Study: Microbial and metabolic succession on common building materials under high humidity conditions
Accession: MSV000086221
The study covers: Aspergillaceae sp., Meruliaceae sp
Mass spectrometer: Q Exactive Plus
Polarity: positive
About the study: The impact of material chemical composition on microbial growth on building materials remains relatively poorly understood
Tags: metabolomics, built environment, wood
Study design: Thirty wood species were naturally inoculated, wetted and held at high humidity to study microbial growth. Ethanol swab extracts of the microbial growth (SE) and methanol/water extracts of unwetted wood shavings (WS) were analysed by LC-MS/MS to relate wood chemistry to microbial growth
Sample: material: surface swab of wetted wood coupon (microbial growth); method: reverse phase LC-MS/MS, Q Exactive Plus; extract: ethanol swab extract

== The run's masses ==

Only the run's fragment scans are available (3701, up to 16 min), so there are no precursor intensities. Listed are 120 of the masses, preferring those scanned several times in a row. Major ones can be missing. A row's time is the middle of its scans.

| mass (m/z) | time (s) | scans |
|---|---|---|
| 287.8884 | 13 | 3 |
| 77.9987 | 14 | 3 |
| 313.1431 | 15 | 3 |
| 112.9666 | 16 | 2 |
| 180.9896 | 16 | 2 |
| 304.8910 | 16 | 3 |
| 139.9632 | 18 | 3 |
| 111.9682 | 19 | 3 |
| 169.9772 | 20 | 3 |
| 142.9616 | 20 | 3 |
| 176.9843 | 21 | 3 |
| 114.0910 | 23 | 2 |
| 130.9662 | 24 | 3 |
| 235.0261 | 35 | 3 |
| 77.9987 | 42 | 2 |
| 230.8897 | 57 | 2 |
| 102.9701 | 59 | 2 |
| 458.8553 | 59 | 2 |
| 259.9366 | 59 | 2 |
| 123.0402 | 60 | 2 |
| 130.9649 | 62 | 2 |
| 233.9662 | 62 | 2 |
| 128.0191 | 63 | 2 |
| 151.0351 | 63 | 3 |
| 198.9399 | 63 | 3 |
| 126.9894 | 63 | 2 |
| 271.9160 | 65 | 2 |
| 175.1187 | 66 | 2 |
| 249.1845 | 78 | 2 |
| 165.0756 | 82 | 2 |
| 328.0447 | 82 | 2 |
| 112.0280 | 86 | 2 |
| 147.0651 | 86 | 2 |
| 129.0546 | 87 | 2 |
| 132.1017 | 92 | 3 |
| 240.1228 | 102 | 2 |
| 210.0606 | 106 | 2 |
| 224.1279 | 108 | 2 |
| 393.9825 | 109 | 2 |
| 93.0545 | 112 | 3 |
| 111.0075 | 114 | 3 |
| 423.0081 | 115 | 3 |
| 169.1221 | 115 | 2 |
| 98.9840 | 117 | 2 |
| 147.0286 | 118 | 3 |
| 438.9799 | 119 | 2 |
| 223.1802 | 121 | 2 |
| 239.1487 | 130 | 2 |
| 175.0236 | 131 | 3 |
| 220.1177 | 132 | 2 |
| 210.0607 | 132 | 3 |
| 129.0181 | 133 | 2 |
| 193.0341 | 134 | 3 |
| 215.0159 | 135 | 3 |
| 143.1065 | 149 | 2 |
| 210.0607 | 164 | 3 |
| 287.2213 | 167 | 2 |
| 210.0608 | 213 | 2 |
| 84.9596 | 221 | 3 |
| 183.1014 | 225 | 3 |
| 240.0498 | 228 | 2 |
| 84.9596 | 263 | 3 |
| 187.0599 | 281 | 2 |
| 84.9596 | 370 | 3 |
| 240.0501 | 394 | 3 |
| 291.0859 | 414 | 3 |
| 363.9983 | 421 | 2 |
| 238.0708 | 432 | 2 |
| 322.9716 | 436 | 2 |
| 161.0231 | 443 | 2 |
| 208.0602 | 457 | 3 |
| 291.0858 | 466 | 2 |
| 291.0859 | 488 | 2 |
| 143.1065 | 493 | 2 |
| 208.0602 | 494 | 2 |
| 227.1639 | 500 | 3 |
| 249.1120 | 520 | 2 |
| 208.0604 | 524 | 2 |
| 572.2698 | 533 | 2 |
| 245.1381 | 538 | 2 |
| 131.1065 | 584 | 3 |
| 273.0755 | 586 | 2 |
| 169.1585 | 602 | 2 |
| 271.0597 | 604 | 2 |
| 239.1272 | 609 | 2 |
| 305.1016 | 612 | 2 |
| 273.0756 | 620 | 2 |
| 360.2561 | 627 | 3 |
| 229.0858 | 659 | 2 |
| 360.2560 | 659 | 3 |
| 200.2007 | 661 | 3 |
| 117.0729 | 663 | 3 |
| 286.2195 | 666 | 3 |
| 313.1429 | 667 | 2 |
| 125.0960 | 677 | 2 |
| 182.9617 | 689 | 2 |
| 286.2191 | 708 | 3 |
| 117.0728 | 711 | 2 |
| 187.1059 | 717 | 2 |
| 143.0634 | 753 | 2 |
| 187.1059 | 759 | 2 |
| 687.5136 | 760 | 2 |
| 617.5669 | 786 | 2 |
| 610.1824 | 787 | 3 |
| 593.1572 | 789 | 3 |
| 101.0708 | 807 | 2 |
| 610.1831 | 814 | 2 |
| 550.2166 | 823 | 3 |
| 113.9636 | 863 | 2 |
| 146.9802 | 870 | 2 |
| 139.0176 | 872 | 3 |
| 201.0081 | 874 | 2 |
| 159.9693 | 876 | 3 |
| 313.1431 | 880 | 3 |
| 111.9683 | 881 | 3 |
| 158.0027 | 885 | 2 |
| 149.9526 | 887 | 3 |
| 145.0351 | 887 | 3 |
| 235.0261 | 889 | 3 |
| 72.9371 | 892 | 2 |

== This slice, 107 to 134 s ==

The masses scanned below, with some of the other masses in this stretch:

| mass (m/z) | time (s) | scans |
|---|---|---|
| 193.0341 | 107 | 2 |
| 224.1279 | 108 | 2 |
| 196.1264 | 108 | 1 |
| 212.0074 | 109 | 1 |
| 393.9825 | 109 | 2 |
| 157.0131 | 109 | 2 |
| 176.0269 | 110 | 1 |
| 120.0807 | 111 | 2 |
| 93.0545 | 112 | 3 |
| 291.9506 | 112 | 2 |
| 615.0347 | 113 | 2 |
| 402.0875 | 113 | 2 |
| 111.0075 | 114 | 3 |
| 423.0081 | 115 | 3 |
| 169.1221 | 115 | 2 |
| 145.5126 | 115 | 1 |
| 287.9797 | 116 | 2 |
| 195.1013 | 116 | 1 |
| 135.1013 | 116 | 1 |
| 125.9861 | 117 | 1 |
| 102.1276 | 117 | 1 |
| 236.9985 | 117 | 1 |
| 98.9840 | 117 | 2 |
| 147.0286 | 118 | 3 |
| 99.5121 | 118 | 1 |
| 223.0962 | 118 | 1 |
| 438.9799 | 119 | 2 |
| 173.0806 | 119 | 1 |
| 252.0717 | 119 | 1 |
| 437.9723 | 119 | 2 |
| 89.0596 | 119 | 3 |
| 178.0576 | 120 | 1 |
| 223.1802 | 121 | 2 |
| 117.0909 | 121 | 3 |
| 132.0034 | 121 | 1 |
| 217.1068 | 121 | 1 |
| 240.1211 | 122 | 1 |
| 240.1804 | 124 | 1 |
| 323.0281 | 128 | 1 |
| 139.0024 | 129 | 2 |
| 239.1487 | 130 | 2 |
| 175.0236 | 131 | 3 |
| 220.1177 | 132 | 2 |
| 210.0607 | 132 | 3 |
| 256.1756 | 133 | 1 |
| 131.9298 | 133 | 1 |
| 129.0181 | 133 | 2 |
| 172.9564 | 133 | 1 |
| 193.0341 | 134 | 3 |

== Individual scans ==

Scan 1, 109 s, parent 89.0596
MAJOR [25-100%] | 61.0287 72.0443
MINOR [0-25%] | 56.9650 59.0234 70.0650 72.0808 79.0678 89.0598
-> Precursor loses C2H4 to 61.0287. By mass alone: 61.0287 C2H5O2+.

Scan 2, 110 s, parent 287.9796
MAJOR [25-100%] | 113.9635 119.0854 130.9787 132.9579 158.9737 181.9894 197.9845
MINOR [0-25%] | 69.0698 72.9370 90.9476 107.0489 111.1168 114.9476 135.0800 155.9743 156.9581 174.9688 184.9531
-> Reads as inorganic or metal-containing ion. (p = 0.80)

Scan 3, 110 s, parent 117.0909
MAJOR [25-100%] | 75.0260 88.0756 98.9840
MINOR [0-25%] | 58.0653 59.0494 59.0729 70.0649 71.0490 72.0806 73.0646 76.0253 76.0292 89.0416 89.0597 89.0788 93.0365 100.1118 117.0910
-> C6H13O2+; most likely C6H12O2 as [M+H]+. No structure assigned. Some main peaks are unassigned, so the spectrum may be mixed.

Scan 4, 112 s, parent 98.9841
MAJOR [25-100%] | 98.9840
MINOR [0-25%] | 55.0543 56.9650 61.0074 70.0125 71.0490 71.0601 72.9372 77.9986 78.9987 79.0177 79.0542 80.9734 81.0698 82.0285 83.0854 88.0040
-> Precursor loses H2O to 80.9734.

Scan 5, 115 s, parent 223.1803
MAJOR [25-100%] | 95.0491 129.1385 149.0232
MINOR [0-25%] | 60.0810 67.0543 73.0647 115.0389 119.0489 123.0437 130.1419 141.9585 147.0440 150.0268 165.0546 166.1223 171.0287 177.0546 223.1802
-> Ion formula C13H23N2O+; adduct and structure open. This scan alone may not settle the call. Some main peaks are unassigned, so the spectrum may be mixed.

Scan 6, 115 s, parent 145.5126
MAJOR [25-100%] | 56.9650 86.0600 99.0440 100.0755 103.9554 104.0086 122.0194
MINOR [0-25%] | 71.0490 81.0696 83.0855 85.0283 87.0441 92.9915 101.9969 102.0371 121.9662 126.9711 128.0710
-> Not annotated.

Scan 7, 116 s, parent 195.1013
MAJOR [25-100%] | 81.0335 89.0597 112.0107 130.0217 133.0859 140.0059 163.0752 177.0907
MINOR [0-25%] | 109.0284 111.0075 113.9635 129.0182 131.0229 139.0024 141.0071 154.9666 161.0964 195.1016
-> C11H15O3+; most likely C11H14O3 as [M+H]+. No structure assigned. (p = 0.72).
Peaks:
  81.0335: C5H5O+
  109.0284: C6H5O2+ loss of C5H10O
  111.0075: C5H3O3+ loss of C6H12
  163.0752: C10H11O2+ loss of CH4O
  177.0907: C11H13O2+ loss of H2O
  195.1016: C11H15O3+ (precursor)

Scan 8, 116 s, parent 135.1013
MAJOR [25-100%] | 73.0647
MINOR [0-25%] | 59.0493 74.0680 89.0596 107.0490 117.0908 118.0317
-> Likely 2-(2-Ethoxyethoxy)ethanol, CCOCCOCCO (C6H14O3, [M+H]+). (p = 0.80). Class: Organooxygen compounds.
Possible structures for C6H14O3 [M+H]+ (probability):
  2-(2-Ethoxyethoxy)ethanol, CCOCCOCCO 0.80
  something else 0.20
Peaks:
  73.0647: C4H9O+ (piece *CCOCC)
  89.0596: C4H9O2+ loss of C2H6O

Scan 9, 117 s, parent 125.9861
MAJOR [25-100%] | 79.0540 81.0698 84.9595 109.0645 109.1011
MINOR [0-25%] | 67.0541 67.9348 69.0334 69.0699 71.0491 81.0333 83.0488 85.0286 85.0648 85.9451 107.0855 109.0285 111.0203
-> Unknown.

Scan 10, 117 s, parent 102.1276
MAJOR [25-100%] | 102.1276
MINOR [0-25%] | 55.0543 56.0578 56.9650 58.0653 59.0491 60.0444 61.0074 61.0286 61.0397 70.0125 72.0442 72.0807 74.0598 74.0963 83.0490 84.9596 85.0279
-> Ion formula C6H16N+; adduct and structure open.

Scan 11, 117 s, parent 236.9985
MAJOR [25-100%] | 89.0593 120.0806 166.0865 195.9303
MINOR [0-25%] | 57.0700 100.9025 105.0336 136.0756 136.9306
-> Reads as inorganic or metal-containing ion. This scan alone may not settle the call. (p = 0.78)

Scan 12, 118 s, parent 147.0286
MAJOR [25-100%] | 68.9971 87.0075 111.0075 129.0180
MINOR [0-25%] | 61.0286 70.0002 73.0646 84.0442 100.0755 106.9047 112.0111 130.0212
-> Ion formula C5H7O5+; adduct and structure open. (p = 1.00).
Peaks:
  61.0286: C2H5O2+ loss of C3H2O3
  68.9971: C3HO2+ loss of C2H6O3
  87.0075: C3H3O3+ loss of C2H4O2
  111.0075: C5H3O3+ loss of 2 H2O
  129.0180: C5H5O4+ loss of H2O

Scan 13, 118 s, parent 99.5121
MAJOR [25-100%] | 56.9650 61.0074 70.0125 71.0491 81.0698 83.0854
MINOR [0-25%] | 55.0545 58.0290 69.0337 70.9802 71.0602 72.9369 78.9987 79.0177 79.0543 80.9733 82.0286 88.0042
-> Unassigned.

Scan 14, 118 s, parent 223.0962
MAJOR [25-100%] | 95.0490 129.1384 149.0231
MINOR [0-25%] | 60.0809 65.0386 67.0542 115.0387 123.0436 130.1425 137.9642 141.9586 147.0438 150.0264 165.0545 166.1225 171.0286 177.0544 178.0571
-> Likely Diethyl phthalate, CCOC(=O)c1ccccc1C(=O)OCC (C12H14O4, [M+H]+). (p = 0.77). Class: Benzene and substituted derivatives.
Possible structures for C12H14O4 [M+H]+ (probability):
  Diethyl phthalate, CCOC(=O)c1ccccc1C(=O)OCC 0.77
  something else 0.23
Peaks:
  67.0542: C5H7+
  95.0490: C6H7O+
  149.0231: C8H5O3+ loss of C4H10O
  177.0544: C10H9O3+ loss of C2H6O

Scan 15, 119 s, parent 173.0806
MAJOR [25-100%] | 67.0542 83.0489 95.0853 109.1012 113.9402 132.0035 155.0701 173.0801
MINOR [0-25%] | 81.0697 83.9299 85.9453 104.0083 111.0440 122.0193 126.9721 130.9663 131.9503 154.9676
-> Ion formula C8H13O4+; adduct and structure open. This scan alone may not settle the call.

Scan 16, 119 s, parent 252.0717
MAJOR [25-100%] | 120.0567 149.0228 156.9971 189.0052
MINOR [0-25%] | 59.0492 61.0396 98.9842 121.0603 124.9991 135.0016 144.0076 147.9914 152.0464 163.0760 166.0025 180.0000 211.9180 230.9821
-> By mass alone: 59.0492 C3H7O+.

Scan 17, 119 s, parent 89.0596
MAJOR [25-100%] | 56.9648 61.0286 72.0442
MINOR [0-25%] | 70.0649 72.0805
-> Precursor loses C2H4 to 61.0286. By mass alone: 61.0286 C2H5O2+.

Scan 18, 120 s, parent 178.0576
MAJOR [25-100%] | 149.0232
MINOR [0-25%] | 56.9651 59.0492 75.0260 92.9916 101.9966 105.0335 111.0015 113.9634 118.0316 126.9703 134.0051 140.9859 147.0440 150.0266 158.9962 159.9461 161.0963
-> [M+H-H2O]+ of C10H10O4; best candidate, uncertain: Monoethyl phthalate, CCOC(=O)c1ccccc1C(=O)O. What was isolated is the M+1 isotope of that ion. (p = 0.63)

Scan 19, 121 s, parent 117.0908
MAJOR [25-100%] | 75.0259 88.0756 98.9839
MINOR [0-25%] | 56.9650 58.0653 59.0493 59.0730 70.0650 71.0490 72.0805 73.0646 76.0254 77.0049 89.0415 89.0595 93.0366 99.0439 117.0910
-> Precursor loses C2H4 to 89.0595. By mass alone: 89.0595 C4H9O2+, 88.0756 C4H10NO+, 73.0646 C4H9O+, 72.0805 C4H10N+, 71.0490 C4H7O+, 70.0650 C4H8N+, 59.0493 C3H7O+, 58.0653 C3H8N+. Commonly read as 89.0595 (polyethylene glycol unit), though other structures fit.

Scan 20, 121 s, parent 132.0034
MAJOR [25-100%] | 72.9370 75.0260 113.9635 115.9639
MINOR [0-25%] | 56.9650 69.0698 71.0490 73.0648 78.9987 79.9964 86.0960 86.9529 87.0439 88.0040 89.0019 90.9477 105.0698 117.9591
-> Unknown.

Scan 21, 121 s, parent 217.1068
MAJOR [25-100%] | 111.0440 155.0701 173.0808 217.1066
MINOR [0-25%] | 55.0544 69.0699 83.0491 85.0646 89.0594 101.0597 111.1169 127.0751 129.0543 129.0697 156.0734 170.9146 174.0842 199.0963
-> [M+H]+ of C10H16O5; best candidate, uncertain: Lactone G (AA-DEG), O=C1CCCCC(=O)OCCOCCO1. (p = 0.62).
Possible structures for C10H16O5 [M+H]+ (probability):
  Lactone G (AA-DEG), O=C1CCCCC(=O)OCCOCCO1 0.62
  something else 0.38
Peaks:
  69.0699: C5H9+
  83.0491: C5H7O+
  89.0594: C4H9O2+
  101.0597: C5H9O2+
  111.0440: C6H7O2+
  111.1169: C8H15+
  155.0701: C8H11O3+ loss of C2H6O2
  173.0808: C8H13O4+ loss of C2H4O
  199.0963: C10H15O4+ loss of H2O
  217.1066: C10H17O5+ (precursor)

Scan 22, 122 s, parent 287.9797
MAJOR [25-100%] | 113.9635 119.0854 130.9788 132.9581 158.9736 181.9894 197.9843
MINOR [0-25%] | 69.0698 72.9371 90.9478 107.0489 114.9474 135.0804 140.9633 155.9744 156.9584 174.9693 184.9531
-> Reads as inorganic or metal-containing ion. (p = 0.80)

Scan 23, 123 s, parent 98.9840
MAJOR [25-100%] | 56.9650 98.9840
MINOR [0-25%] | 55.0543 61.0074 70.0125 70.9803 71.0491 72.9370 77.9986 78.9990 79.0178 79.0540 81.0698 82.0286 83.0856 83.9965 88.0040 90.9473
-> Not annotated.

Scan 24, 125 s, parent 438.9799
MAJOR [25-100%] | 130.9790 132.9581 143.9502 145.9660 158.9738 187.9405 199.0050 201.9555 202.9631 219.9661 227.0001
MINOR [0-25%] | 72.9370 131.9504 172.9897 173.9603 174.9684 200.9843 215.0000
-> Reads as inorganic or metal-containing ion. (p = 0.80)

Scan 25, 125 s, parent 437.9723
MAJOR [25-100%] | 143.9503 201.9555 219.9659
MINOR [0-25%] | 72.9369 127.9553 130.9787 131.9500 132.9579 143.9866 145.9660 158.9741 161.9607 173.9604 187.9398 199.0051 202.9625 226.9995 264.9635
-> Reads as inorganic or metal-containing ion. (p = 0.80)

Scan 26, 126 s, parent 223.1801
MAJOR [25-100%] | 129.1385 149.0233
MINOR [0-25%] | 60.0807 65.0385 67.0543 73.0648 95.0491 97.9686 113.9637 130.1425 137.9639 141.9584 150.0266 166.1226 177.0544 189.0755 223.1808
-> Ion formula C13H23N2O+; adduct and structure open. This scan alone may not settle the call. Some main peaks are unassigned, so the spectrum may be mixed.

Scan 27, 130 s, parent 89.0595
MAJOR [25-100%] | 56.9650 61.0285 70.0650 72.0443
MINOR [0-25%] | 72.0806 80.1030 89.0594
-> Precursor loses C2H4 to 61.0285. By mass alone: 61.0285 C2H5O2+.

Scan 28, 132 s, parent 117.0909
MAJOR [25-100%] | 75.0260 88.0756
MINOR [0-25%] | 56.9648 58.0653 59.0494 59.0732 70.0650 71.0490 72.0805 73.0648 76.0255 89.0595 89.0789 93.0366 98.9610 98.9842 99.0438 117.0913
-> Best ion formula, uncertain: C6H13O2+. Some main peaks are unassigned, so the spectrum may be mixed.

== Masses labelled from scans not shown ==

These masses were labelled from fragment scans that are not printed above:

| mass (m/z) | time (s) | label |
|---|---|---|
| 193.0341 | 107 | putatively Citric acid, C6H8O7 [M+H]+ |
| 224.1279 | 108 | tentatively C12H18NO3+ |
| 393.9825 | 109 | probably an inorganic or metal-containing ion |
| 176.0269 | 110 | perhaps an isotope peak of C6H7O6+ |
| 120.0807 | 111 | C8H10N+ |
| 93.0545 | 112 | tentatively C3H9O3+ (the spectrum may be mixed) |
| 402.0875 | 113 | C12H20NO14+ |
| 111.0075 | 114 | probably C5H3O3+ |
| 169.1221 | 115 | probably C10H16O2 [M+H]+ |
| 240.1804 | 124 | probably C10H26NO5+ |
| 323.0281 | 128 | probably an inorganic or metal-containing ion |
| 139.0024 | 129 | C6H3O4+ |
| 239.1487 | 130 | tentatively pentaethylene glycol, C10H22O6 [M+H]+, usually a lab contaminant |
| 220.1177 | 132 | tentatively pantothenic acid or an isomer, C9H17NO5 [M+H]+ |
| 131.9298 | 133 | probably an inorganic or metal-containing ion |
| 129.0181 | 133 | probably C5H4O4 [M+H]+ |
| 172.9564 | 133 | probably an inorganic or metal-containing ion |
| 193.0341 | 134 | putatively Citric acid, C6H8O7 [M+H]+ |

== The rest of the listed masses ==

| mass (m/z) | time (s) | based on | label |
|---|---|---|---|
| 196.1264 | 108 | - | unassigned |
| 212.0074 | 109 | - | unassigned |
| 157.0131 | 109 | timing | probably [M+H-2H2O]+ of the molecule that gives 193.0341 (putatively Citric acid) |
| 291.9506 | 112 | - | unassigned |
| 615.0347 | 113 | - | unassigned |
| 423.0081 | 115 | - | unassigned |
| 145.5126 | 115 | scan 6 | unassigned |
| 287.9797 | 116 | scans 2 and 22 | probably an inorganic or metal-containing ion |
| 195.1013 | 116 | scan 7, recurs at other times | probably C11H14O3 [M+H]+ (perhaps background, or a peak's tail) |
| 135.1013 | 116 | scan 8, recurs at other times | likely 2-(2-Ethoxyethoxy)ethanol, C6H14O3 [M+H]+, usually a lab contaminant (perhaps background, or a peak's tail) |
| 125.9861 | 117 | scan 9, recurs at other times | unassigned (perhaps background, or a peak's tail) |
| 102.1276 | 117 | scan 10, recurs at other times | probably C6H16N+ (perhaps background, or a peak's tail) |
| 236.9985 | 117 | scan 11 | probably an inorganic or metal-containing ion |
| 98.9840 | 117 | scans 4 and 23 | unassigned |
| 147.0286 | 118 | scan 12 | C5H7O5+ |
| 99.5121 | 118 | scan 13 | unassigned |
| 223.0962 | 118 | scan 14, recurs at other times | likely Diethyl phthalate, C12H14O4 [M+H]+, usually a lab contaminant (perhaps background, or a peak's tail) |
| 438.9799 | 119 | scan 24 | probably an inorganic or metal-containing ion |
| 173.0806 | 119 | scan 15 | probably C8H13O4+ |
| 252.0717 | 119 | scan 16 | unassigned |
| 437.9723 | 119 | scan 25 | probably an inorganic or metal-containing ion |
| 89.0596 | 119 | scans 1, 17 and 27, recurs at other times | unassigned (perhaps background, or a peak's tail) |
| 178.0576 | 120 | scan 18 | perhaps an isotope peak of C10H9O3+ |
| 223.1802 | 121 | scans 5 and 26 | probably C13H23N2O+ (the spectrum may be mixed) |
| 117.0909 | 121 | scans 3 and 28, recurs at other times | probably C6H12O2 [M+H]+ (the spectrum may be mixed) (perhaps background, or a peak's tail) |
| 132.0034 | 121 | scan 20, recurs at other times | unassigned (perhaps background, or a peak's tail) |
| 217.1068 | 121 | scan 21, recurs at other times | tentatively Lactone G (AA-DEG), C10H16O5 [M+H]+, usually a lab contaminant (perhaps background, or a peak's tail) |
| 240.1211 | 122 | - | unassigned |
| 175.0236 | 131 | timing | probably [M+H-H2O]+ of the molecule that gives 193.0341 (putatively Citric acid) |
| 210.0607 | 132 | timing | probably [M+NH4]+ of the molecule that gives 193.0341 (putatively Citric acid) |
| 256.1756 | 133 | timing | probably [M+NH4]+ of the molecule that gives 239.1487 (tentatively pentaethylene glycol), usually a lab contaminant |

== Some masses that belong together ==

- At 107 s, 2 masses probably come from one molecule, putatively Citric acid (C6H8O7): 193.0341 [M+H]+ and 157.0131 [M+H-2H2O]+.
- At 130 s, 2 masses probably come from one molecule, tentatively pentaethylene glycol (C10H22O6), usually a lab contaminant: 239.1487 [M+H]+ and 256.1756 [M+NH4]+.
- At 134 s, 3 masses probably come from one molecule, putatively Citric acid (C6H8O7): 193.0341 [M+H]+, 210.0607 [M+NH4]+ and 175.0236 [M+H-H2O]+.